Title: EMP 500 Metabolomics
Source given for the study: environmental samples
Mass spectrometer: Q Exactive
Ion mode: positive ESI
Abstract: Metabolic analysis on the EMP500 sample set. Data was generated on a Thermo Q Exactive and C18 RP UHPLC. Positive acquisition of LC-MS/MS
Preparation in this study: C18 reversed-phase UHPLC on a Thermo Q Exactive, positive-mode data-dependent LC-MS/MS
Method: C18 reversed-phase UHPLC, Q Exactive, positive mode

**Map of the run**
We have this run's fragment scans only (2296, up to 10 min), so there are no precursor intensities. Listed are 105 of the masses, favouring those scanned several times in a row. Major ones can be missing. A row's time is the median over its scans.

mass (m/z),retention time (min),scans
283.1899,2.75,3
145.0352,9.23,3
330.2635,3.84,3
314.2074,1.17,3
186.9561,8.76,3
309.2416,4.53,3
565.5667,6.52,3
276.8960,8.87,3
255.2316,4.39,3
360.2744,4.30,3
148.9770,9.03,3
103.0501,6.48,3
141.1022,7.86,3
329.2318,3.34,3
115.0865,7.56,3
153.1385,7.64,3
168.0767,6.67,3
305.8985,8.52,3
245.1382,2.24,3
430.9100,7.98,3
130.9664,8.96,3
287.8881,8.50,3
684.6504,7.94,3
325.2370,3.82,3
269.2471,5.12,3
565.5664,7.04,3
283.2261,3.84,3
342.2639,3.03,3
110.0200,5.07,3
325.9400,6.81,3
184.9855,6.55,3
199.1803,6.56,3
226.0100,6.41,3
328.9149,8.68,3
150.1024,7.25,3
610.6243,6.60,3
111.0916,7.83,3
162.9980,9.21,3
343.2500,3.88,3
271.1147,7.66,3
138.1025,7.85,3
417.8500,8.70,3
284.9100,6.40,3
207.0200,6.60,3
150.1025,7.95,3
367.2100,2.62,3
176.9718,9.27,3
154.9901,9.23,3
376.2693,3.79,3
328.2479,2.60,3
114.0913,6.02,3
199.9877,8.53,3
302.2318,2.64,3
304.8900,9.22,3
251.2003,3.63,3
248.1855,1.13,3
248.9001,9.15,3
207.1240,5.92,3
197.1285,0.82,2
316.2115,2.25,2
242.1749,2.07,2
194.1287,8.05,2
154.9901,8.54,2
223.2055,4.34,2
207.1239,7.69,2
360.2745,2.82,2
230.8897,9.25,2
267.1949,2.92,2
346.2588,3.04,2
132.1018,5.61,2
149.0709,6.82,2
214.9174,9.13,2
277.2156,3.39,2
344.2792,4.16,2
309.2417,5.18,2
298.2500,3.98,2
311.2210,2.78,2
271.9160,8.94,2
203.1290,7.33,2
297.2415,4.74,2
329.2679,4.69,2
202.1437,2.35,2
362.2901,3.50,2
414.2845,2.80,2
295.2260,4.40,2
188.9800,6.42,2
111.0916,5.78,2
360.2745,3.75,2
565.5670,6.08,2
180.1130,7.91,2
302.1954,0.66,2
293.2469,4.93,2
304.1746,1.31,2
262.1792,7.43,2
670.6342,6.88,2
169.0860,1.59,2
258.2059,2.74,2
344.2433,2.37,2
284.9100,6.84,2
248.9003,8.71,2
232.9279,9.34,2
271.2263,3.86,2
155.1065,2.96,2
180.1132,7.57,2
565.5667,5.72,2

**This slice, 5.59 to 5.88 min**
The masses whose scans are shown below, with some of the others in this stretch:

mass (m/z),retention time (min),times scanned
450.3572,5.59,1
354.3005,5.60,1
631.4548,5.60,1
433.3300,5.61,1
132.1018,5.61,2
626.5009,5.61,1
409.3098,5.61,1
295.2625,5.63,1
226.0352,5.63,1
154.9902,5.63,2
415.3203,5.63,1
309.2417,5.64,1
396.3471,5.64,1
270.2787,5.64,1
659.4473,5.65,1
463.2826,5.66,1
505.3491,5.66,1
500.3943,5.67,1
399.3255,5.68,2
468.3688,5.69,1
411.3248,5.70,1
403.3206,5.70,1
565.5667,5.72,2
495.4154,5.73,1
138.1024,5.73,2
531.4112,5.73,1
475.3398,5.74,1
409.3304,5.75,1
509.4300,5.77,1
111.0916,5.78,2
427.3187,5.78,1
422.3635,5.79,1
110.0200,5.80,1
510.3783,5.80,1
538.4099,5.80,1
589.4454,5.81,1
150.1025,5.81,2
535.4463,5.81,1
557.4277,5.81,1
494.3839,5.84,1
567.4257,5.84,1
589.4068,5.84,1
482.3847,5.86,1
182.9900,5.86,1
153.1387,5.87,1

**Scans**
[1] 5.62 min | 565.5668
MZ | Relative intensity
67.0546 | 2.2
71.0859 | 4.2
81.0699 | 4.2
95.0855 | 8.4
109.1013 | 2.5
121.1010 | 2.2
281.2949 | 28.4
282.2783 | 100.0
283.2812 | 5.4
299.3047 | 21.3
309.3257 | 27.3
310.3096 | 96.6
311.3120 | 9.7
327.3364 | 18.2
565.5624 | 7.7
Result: Likely N-[2-(hexadecanoylamino)ethyl]octadecanamide, CCCCCCCCCCCCCCCCCC(=O)NCCNC(=O)CCCCCCCCCCCCCCC or a close isomer (C36H72N2O2, [M+H]+). Confidence 0.73.
Peak formulas, by exact mass:
71.0859: C5H11+
81.0699: C6H9+
95.0855: C7H11+
281.2949: C18H37N2+
282.2783: C18H36NO+
299.3047: C18H39N2O+
309.3257: C20H41N2+
310.3096: C20H40NO+
327.3364: C20H43N2O+
565.5624: precursor

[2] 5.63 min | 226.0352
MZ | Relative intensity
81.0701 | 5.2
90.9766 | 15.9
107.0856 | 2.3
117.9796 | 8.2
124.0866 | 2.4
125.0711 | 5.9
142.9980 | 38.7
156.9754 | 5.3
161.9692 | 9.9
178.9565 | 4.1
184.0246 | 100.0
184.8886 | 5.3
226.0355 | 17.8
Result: Reads as inorganic or metal-containing ion. A better scan would help confirm this. Confidence 0.78.

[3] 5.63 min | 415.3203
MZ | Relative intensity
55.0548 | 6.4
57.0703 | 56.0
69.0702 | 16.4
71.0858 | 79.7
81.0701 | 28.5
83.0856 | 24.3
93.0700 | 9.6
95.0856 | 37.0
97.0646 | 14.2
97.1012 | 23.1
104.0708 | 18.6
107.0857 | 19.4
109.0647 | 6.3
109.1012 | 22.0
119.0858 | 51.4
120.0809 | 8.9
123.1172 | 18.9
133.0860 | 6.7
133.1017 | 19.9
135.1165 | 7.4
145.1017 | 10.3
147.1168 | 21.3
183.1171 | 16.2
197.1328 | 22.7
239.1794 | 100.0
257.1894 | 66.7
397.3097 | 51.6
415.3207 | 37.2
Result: The ion is C27H43O3+. Confidence 1.00.
Peak formulas, by exact mass:
55.0548: C4H7+
57.0703: C4H9+
69.0702: C5H9+
71.0858: C5H11+
81.0701: C6H9+
83.0856: C6H11+
93.0700: C7H9+
95.0856: C7H11+
97.0646: C6H9O+
97.1012: C7H13+
107.0857: C8H11+
109.0647: C7H9O+
109.1012: C8H13+
119.0858: C9H11+
123.1172: C9H15+
133.1017: C10H13+
135.1165: C10H15+
145.1017: C11H13+
147.1168: C11H15+
183.1171: C14H15+
197.1328: C15H17+
239.1794: C18H23+ (C9H20O3 lost)
257.1894: C18H25O+ (C9H18O2 lost)
397.3097: C27H41O2+ (H2O lost)
415.3207: precursor

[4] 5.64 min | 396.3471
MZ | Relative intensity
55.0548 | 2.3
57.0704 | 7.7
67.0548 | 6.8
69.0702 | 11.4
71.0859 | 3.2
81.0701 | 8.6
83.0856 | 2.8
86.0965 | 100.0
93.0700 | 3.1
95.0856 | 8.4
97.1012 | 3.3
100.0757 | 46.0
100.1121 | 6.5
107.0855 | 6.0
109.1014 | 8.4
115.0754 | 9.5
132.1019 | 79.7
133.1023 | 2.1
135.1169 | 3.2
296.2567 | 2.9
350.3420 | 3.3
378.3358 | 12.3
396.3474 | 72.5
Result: A weak lead: FA 18:1 amide of leucine, C24H45NO3, [M+H]+. Confidence 0.66.
Peak formulas, by exact mass:
57.0704: C4H9+
67.0548: C5H7+
69.0702: C5H9+
81.0701: C6H9+
86.0965: C5H12N+
95.0856: C7H11+
100.0757: C5H10NO+
100.1121: C6H14N+
107.0855: C8H11+
109.1014: C8H13+
115.0754: C6H11O2+
132.1019: C6H14NO2+
378.3358: C24H44NO2+ (H2O lost)
396.3474: precursor

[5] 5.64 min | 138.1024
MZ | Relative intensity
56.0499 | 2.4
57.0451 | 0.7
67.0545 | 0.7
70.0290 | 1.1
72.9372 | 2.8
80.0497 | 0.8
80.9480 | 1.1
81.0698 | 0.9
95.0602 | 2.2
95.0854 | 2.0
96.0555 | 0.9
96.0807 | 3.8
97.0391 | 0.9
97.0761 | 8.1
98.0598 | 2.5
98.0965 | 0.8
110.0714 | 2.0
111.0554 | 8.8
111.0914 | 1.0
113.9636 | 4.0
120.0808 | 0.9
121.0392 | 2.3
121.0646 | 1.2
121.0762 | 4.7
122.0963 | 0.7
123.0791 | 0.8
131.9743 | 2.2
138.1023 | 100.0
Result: Tentative composition C7H12N3+.

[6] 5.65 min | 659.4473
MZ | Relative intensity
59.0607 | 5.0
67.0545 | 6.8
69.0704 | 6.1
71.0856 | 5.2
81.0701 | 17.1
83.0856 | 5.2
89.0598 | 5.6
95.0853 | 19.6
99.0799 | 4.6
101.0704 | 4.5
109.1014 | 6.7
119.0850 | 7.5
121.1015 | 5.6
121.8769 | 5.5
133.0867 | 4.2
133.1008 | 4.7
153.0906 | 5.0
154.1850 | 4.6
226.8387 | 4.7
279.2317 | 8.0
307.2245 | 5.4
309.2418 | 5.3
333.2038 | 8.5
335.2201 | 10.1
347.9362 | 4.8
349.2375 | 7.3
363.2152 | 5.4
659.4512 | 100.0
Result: By mass alone: 133.1008 C10H13+, 133.0867 C6H13O3+, 119.0850 C9H11+, 109.1014 C8H13+, 101.0704 C4H9N2O+, 95.0853 C7H11+, 89.0598 C4H9O2+, 83.0856 C6H11+, 81.0701 C6H9+, 71.0856 C5H11+, 69.0704 C5H9+, 67.0545 C5H7+, 59.0607 C2H7N2+. Commonly read as 133.0867 (polyethylene glycol unit), 89.0598 (polyethylene glycol unit), though other structures fit.

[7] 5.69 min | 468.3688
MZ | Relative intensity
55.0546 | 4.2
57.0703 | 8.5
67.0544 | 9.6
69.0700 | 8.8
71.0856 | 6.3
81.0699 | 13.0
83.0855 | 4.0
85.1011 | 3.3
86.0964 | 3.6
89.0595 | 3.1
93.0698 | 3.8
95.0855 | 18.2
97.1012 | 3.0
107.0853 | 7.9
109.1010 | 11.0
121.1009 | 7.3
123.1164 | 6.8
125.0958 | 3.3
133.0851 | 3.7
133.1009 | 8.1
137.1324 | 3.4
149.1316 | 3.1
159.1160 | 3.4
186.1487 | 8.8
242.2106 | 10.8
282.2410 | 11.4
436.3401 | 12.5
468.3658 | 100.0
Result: Tentative composition C27H50NO5+. Confidence 0.77.
Peak formulas, by exact mass:
55.0546: C4H7+
57.0703: C4H9+
67.0544: C5H7+
69.0700: C5H9+
71.0856: C5H11+
81.0699: C6H9+
83.0855: C6H11+
85.1011: C6H13+
86.0964: C5H12N+
93.0698: C7H9+
95.0855: C7H11+
97.1012: C7H13+
107.0853: C8H11+
109.1010: C8H13+
123.1164: C9H15+
125.0958: C8H13O+
133.1009: C10H13+
137.1324: C10H17+
149.1316: C11H17+
159.1160: C12H15+
186.1487: C10H20NO2+
242.2106: C14H28NO2+
436.3401: C26H46NO4+ (CH4O lost)
468.3658: precursor

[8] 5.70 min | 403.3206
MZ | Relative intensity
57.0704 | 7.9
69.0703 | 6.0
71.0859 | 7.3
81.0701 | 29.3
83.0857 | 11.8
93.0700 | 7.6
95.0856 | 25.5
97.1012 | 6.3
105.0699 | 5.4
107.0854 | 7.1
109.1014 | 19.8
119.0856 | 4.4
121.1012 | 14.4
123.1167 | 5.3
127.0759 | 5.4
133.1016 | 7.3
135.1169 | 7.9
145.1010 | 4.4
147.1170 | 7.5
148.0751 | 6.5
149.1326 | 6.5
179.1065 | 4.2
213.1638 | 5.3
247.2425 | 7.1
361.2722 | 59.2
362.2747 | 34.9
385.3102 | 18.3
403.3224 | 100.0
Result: The ion is C26H43O3+. Confidence 0.98.
Chance of each structure for C26H42O3 [M+H]+:
CC(C)CCCC(C)C1CCC2C1(C)CCCC21OC1C=C1CC(O)CCC1=O, p=7%
CC(C)CCCC(C)C1CCC2C3OC(=O)C4CC(=O)CCC4(C)C3CCC12C, p=5%
something else, p=88%
Peak formulas, by exact mass:
57.0704: C4H9+
69.0703: C5H9+
71.0859: C5H11+
81.0701: C6H9+
83.0857: C6H11+
93.0700: C7H9+
95.0856: C7H11+
97.1012: C7H13+
105.0699: C8H9+
107.0854: C8H11+
109.1014: C8H13+
119.0856: C9H11+
123.1167: C9H15+
127.0759: C7H11O2+
133.1016: C10H13+
135.1169: C10H15+
145.1010: C11H13+
147.1170: C11H15+
149.1326: C11H17+
179.1065: C11H15O2+
213.1638: C16H21+ (C10H22O3 lost)
247.2425: C18H31+ (C8H12O3 lost)
361.2722: C23H37O3+ (C3H6 lost)
385.3102: C26H41O2+ (H2O lost)
403.3224: precursor

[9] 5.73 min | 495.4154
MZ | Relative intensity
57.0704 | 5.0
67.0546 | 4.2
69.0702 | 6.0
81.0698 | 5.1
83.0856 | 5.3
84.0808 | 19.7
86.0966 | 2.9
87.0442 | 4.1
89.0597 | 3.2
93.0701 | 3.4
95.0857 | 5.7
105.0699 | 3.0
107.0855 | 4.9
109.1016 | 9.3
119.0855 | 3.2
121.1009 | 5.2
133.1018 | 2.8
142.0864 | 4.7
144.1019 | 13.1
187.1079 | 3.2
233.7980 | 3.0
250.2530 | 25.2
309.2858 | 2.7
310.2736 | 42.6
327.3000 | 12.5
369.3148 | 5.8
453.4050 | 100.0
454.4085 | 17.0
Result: Tentative composition C29H55N2O4+. Confidence 0.66.
Peak formulas, by exact mass:
57.0704: C4H9+
67.0546: C5H7+
69.0702: C5H9+
81.0698: C6H9+
83.0856: C6H11+
84.0808: C5H10N+
87.0442: C4H7O2+
95.0857: C7H11+
107.0855: C8H11+
109.1016: C8H13+
142.0864: C7H12NO2+
144.1019: C7H14NO2+
250.2530: C17H32N+
310.2736: C19H36NO2+ (C10H19NO2 lost)
327.3000: C19H39N2O2+ (C10H16O2 lost)
369.3148: C26H41O+
453.4050: C27H53N2O3+ (C2H2O lost)

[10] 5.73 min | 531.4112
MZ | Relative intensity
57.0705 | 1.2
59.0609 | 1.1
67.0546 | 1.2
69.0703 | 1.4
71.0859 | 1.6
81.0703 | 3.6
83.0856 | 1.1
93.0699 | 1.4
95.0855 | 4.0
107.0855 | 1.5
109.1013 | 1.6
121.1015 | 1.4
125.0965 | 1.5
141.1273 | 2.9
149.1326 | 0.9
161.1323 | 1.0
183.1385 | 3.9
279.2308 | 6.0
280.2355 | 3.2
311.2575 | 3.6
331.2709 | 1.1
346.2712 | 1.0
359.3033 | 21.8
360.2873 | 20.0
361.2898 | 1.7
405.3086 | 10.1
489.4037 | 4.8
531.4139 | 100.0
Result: Tentative composition C30H56N2NaO4+. This ion alone may not settle the call. Confidence 0.69.
Peak formulas, by exact mass:
57.0705: C4H9+
59.0609: C2H7N2+
67.0546: C5H7+
69.0703: C5H9+
71.0859: C5H11+
81.0703: C6H9+
83.0856: C6H11+
93.0699: C7H9+
95.0855: C7H11+
107.0855: C8H11+
109.1013: C8H13+
125.0965: C8H13O+
141.1273: C9H17O+
149.1326: C11H17+
161.1323: C12H17+
183.1385: C11H19O2+
311.2575: C19H35O3+
331.2709: C19H36N2NaO+
346.2712: C20H37NNaO2+ (C10H19NO2 lost)
359.3033: C21H40N2NaO+ (C9H16O3 lost)
360.2873: C21H39NNaO2+ (C9H17NO2 lost)
405.3086: C22H42N2NaO3+ (C8H14O lost)
489.4037: C28H54N2NaO3+ (C2H2O lost)
531.4139: precursor

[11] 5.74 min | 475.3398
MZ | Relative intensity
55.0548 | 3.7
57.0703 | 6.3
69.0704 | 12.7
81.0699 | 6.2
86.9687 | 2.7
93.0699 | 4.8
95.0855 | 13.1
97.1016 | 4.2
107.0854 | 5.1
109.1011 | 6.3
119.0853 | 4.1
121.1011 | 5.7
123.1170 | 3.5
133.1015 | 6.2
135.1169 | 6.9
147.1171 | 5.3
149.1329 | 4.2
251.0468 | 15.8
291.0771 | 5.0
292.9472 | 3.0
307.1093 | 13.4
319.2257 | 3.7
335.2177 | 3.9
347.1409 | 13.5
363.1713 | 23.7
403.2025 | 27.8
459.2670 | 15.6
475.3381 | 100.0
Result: By mass alone: 149.1329 C11H17+, 147.1171 C11H15+, 135.1169 C10H15+, 133.1015 C10H13+, 123.1170 C9H15+, 119.0853 C9H11+, 109.1011 C8H13+, 107.0854 C8H11+, 97.1016 C7H13+, 95.0855 C7H11+, 93.0699 C7H9+, 81.0699 C6H9+, 69.0704 C5H9+, 57.0703 C4H9+, 55.0548 C4H7+.

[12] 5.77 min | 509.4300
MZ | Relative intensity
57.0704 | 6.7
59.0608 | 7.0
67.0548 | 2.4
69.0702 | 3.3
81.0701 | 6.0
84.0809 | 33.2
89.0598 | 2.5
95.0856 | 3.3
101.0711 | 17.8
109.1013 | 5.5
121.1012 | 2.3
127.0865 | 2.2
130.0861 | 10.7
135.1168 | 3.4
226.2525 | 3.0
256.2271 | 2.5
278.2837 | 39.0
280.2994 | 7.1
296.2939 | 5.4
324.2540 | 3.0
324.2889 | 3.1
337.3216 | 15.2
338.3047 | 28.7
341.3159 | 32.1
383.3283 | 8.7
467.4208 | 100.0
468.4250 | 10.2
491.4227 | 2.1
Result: Tentative composition C30H57N2O4+. Confidence 0.78.
Peak formulas, by exact mass:
57.0704: C4H9+
59.0608: C2H7N2+
81.0701: C6H9+
84.0809: C5H10N+
101.0711: C4H9N2O+
109.1013: C8H13+
130.0861: C6H12NO2+
278.2837: C19H36N+
280.2994: C19H38N+
296.2939: C19H38NO+
337.3216: C21H41N2O+ (C9H16O3 lost)
338.3047: C21H40NO2+ (C9H17NO2 lost)
341.3159: C20H41N2O2+ (C10H16O2 lost)
383.3283: C22H43N2O3+ (C8H14O lost)
467.4208: C28H55N2O3+ (C2H2O lost)

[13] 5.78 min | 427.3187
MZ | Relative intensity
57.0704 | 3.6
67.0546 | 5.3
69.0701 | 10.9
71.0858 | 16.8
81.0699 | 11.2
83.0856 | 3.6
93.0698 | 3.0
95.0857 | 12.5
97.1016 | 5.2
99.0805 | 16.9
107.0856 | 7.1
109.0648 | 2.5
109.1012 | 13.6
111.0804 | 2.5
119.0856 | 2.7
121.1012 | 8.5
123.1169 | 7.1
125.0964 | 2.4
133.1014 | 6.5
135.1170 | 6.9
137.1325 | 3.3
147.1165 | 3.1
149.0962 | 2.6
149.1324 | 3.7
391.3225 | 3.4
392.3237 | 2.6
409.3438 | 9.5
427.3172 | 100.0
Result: By mass alone: 149.1324 C11H17+, 149.0962 C10H13O+, 147.1165 C11H15+, 137.1325 C10H17+, 135.1170 C10H15+, 133.1014 C10H13+, 125.0964 C8H13O+, 123.1169 C9H15+, 119.0856 C9H11+, 111.0804 C7H11O+, 109.1012 C8H13+, 109.0648 C7H9O+, 107.0856 C8H11+, 99.0805 C6H11O+, 97.1016 C7H13+, 95.0857 C7H11+, 93.0698 C7H9+, 83.0856 C6H11+, 81.0699 C6H9+, 71.0858 C5H11+, 69.0701 C5H9+, 67.0546 C5H7+, 57.0704 C4H9+. Tentative formulas, best first: C28H43O3+ 0.39. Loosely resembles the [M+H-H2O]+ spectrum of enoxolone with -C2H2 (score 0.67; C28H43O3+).

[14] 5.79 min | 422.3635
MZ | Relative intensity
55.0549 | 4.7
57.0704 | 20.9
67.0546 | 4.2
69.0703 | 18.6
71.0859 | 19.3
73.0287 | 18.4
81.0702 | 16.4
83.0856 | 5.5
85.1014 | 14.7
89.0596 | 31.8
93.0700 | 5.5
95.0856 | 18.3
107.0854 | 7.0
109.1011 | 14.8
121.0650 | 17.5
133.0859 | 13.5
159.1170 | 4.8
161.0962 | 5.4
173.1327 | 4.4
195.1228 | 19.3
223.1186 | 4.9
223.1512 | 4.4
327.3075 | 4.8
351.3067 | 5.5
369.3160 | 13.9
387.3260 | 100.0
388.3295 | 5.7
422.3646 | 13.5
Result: Tentative composition C26H48NO3+. Confidence 0.63.
Peak formulas, by exact mass:
55.0549: C4H7+
57.0704: C4H9+
67.0546: C5H7+
69.0703: C5H9+
71.0859: C5H11+
73.0287: C3H5O2+
81.0702: C6H9+
83.0856: C6H11+
85.1014: C6H13+
93.0700: C7H9+
95.0856: C7H11+
107.0854: C8H11+
109.1011: C8H13+
121.0650: C8H9O+
159.1170: C12H15+
161.0962: C11H13O+
173.1327: C13H17+
369.3160: C26H41O+ (2 H2O + NH3 lost)
387.3260: C26H43O2+ (H2O + NH3 lost)
422.3646: precursor

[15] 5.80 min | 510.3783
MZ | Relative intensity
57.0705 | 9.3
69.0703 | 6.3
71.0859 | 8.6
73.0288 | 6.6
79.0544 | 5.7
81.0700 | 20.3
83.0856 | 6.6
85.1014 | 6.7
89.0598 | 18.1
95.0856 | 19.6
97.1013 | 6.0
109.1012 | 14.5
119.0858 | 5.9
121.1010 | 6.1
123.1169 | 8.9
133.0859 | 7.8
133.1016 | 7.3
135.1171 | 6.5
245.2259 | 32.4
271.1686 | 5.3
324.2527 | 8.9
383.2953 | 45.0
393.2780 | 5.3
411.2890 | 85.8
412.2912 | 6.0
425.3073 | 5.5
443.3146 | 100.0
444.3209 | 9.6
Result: Tentative composition C29H52NO6+. Confidence 0.87.
Peak formulas, by exact mass:
57.0705: C4H9+
69.0703: C5H9+
71.0859: C5H11+
73.0288: C3H5O2+
79.0544: C6H7+
81.0700: C6H9+
83.0856: C6H11+
85.1014: C6H13+
95.0856: C7H11+
97.1013: C7H13+
109.1012: C8H13+
119.0858: C9H11+
123.1169: C9H15+
133.1016: C10H13+
135.1171: C10H15+
245.2259: C18H29+
271.1686: C18H23O2+
324.2527: C19H34NO3+ (C10H18O3 lost)
383.2953: C26H39O2+
393.2780: C27H37O2+
411.2890: C27H39O3+
425.3073: C28H41O3+
443.3146: C28H43O4+

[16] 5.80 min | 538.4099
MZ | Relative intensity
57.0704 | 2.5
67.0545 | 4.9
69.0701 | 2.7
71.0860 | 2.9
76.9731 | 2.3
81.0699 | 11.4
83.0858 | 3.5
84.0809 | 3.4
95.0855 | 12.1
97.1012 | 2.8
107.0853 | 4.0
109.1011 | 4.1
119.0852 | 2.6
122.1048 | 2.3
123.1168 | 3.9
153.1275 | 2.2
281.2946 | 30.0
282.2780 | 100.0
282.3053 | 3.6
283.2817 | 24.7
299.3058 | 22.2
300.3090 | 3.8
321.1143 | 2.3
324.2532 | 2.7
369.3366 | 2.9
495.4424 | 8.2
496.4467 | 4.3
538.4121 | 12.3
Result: By mass alone: 95.0855 C7H11+, 81.0699 C6H9+.

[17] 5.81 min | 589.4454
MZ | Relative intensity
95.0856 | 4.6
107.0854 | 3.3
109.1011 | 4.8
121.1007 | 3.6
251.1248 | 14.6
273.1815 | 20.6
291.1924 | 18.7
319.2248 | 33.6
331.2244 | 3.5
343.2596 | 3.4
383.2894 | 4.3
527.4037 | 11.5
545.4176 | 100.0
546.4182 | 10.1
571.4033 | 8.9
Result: Tentative composition C36H61O6+. This ion alone may not settle the call.

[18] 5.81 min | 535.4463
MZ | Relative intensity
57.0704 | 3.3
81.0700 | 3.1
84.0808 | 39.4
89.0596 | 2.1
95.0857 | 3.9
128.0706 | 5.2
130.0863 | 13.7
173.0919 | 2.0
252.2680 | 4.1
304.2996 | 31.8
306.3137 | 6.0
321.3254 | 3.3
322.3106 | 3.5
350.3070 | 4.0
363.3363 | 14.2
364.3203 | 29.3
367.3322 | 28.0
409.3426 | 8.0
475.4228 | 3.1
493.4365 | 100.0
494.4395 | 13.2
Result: Tentative composition C32H59N2O4+. Confidence 0.70.
Peak formulas, by exact mass:
84.0808: C5H10N+
128.0706: C6H10NO2+
130.0863: C6H12NO2+
252.2680: C17H34N+
304.2996: C21H38N+
363.3363: C23H43N2O+ (C9H16O3 lost)
364.3203: C23H42NO2+ (C9H17NO2 lost)
367.3322: C22H43N2O2+ (C10H16O2 lost)
409.3426: C24H45N2O3+ (C8H14O lost)
493.4365: C30H57N2O3+ (C2H2O lost)

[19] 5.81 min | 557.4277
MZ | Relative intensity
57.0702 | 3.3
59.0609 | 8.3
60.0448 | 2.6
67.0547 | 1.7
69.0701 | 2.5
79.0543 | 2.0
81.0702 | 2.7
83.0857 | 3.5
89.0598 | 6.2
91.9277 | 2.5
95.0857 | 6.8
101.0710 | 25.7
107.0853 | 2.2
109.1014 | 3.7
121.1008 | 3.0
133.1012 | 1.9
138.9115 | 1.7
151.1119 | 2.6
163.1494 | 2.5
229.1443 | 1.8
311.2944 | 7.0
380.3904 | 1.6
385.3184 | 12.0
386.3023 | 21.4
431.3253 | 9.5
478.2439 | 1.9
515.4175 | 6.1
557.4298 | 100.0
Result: Losses from the precursor: C2H2O to 515.4175. By mass alone: 151.1119 C10H15O+, 133.1012 C10H13+, 109.1014 C8H13+, 107.0853 C8H11+, 101.0710 C4H9N2O+, 95.0857 C7H11+, 89.0598 C4H9O2+, 83.0857 C6H11+, 81.0702 C6H9+, 79.0543 C6H7+, 69.0701 C5H9+, 67.0547 C5H7+, 60.0448 C2H6NO+, 59.0609 C2H7N2+, 57.0702 C4H9+. Commonly read as 89.0598 (polyethylene glycol unit), though other structures fit.

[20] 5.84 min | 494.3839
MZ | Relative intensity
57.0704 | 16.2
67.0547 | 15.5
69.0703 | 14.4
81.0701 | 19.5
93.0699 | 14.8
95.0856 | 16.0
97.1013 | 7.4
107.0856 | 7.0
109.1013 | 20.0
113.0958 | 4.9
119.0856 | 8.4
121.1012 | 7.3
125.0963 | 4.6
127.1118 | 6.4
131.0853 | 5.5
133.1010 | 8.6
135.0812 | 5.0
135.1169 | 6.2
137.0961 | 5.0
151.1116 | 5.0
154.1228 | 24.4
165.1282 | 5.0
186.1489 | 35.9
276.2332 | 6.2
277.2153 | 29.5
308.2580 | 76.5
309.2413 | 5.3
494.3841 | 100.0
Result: The ion is C29H52NO5+. Confidence 0.95.
Peak formulas, by exact mass:
57.0704: C4H9+
67.0547: C5H7+
69.0703: C5H9+
81.0701: C6H9+
93.0699: C7H9+
95.0856: C7H11+
97.1013: C7H13+
107.0856: C8H11+
109.1013: C8H13+
113.0958: C7H13O+
119.0856: C9H11+
125.0963: C8H13O+
127.1118: C8H15O+
131.0853: C10H11+
133.1010: C10H13+
135.0812: C9H11O+
135.1169: C10H15+
137.0961: C9H13O+
151.1116: C10H15O+
154.1228: C9H16NO+
165.1282: C11H17O+
186.1489: C10H20NO2+
276.2332: C18H30NO+
277.2153: C18H29O2+
308.2580: C19H34NO2+ (C10H18O3 lost)
309.2413: C19H33O3+ (C10H19NO2 lost)
494.3841: precursor

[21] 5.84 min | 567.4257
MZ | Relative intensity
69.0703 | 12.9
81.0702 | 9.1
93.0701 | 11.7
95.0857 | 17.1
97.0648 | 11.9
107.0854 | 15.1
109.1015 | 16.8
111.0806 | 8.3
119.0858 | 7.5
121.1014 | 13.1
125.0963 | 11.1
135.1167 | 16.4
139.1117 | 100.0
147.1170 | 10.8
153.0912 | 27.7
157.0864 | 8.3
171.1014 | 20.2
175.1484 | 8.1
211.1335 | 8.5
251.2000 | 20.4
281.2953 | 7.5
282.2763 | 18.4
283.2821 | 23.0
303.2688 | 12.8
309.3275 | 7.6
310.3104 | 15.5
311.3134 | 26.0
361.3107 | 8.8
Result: Tentative formulas, best first: C33H59O7+ 0.65. The first would be C33H58O7 as [M+H]+. Under C33H59O7+: assigned product ions: 361.3107 C24H41O2+, 303.2688 C21H35O+, 251.2000 C16H27O2+, 211.1335 C12H19O3+, 175.1484 C13H19+, 171.1014 C9H15O3+, 157.0864 C8H13O3+, 153.0912 C9H13O2+, 147.1170 C11H15+, 139.1117 C9H15O+, 135.1167 C10H15+, 125.0963 C8H13O+, 119.0858 C9H11+, 111.0806 C7H11O+, 109.1015 C8H13+, 107.0854 C8H11+, 97.0648 C6H9O+, 95.0857 C7H11+, 93.0701 C7H9+, 81.0702 C6H9+, 69.0703 C5H9+.

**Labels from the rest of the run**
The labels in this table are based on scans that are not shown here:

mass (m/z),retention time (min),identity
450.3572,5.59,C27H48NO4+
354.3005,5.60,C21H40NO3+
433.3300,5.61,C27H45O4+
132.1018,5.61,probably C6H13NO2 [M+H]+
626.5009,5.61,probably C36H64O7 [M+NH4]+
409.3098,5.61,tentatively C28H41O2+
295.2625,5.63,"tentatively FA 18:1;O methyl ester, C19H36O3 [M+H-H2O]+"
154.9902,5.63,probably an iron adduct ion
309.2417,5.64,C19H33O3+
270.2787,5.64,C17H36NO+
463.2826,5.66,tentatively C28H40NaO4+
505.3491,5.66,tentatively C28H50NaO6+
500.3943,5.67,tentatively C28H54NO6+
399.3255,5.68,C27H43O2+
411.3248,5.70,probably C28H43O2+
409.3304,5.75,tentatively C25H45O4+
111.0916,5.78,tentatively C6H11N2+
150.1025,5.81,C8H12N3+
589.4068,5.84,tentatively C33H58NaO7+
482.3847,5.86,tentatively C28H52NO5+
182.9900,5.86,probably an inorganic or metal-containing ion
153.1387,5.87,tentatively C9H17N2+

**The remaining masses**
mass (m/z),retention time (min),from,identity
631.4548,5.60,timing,probably [M+Na]+ of the molecule that gives 626.5009 (C36H64O7)
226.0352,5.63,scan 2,probably an inorganic or metal-containing ion
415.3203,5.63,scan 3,C27H43O3+
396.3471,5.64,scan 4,"tentatively FA 18:1 amide of leucine, C24H45NO3 [M+H]+"
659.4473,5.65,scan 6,unlabelled
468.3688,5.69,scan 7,tentatively C27H50NO5+
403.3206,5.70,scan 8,C26H43O3+
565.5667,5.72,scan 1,"likely N-[2-(hexadecanoylamino)ethyl]octadecanamide or an isomer, C36H72N2O2 [M+H]+, usually a lab contaminant"
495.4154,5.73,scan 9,tentatively C29H55N2O4+
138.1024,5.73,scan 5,tentatively C7H12N3+
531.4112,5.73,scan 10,tentatively C30H56N2NaO4+
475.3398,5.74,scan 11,unlabelled
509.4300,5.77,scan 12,tentatively C30H57N2O4+
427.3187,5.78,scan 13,unlabelled
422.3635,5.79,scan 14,tentatively C26H48NO3+
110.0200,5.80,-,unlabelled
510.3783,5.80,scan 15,tentatively C29H52NO6+
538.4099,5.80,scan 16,unlabelled
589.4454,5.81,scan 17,tentatively C36H61O6+
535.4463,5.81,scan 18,tentatively C32H59N2O4+
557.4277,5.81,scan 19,unlabelled
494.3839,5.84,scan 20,C29H52NO5+
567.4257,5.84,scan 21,unlabelled

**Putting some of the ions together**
- At 5.61 min, 2 masses probably come from one molecule, C36H64O7: 626.5009 [M+NH4]+ and 631.4548 [M+Na]+.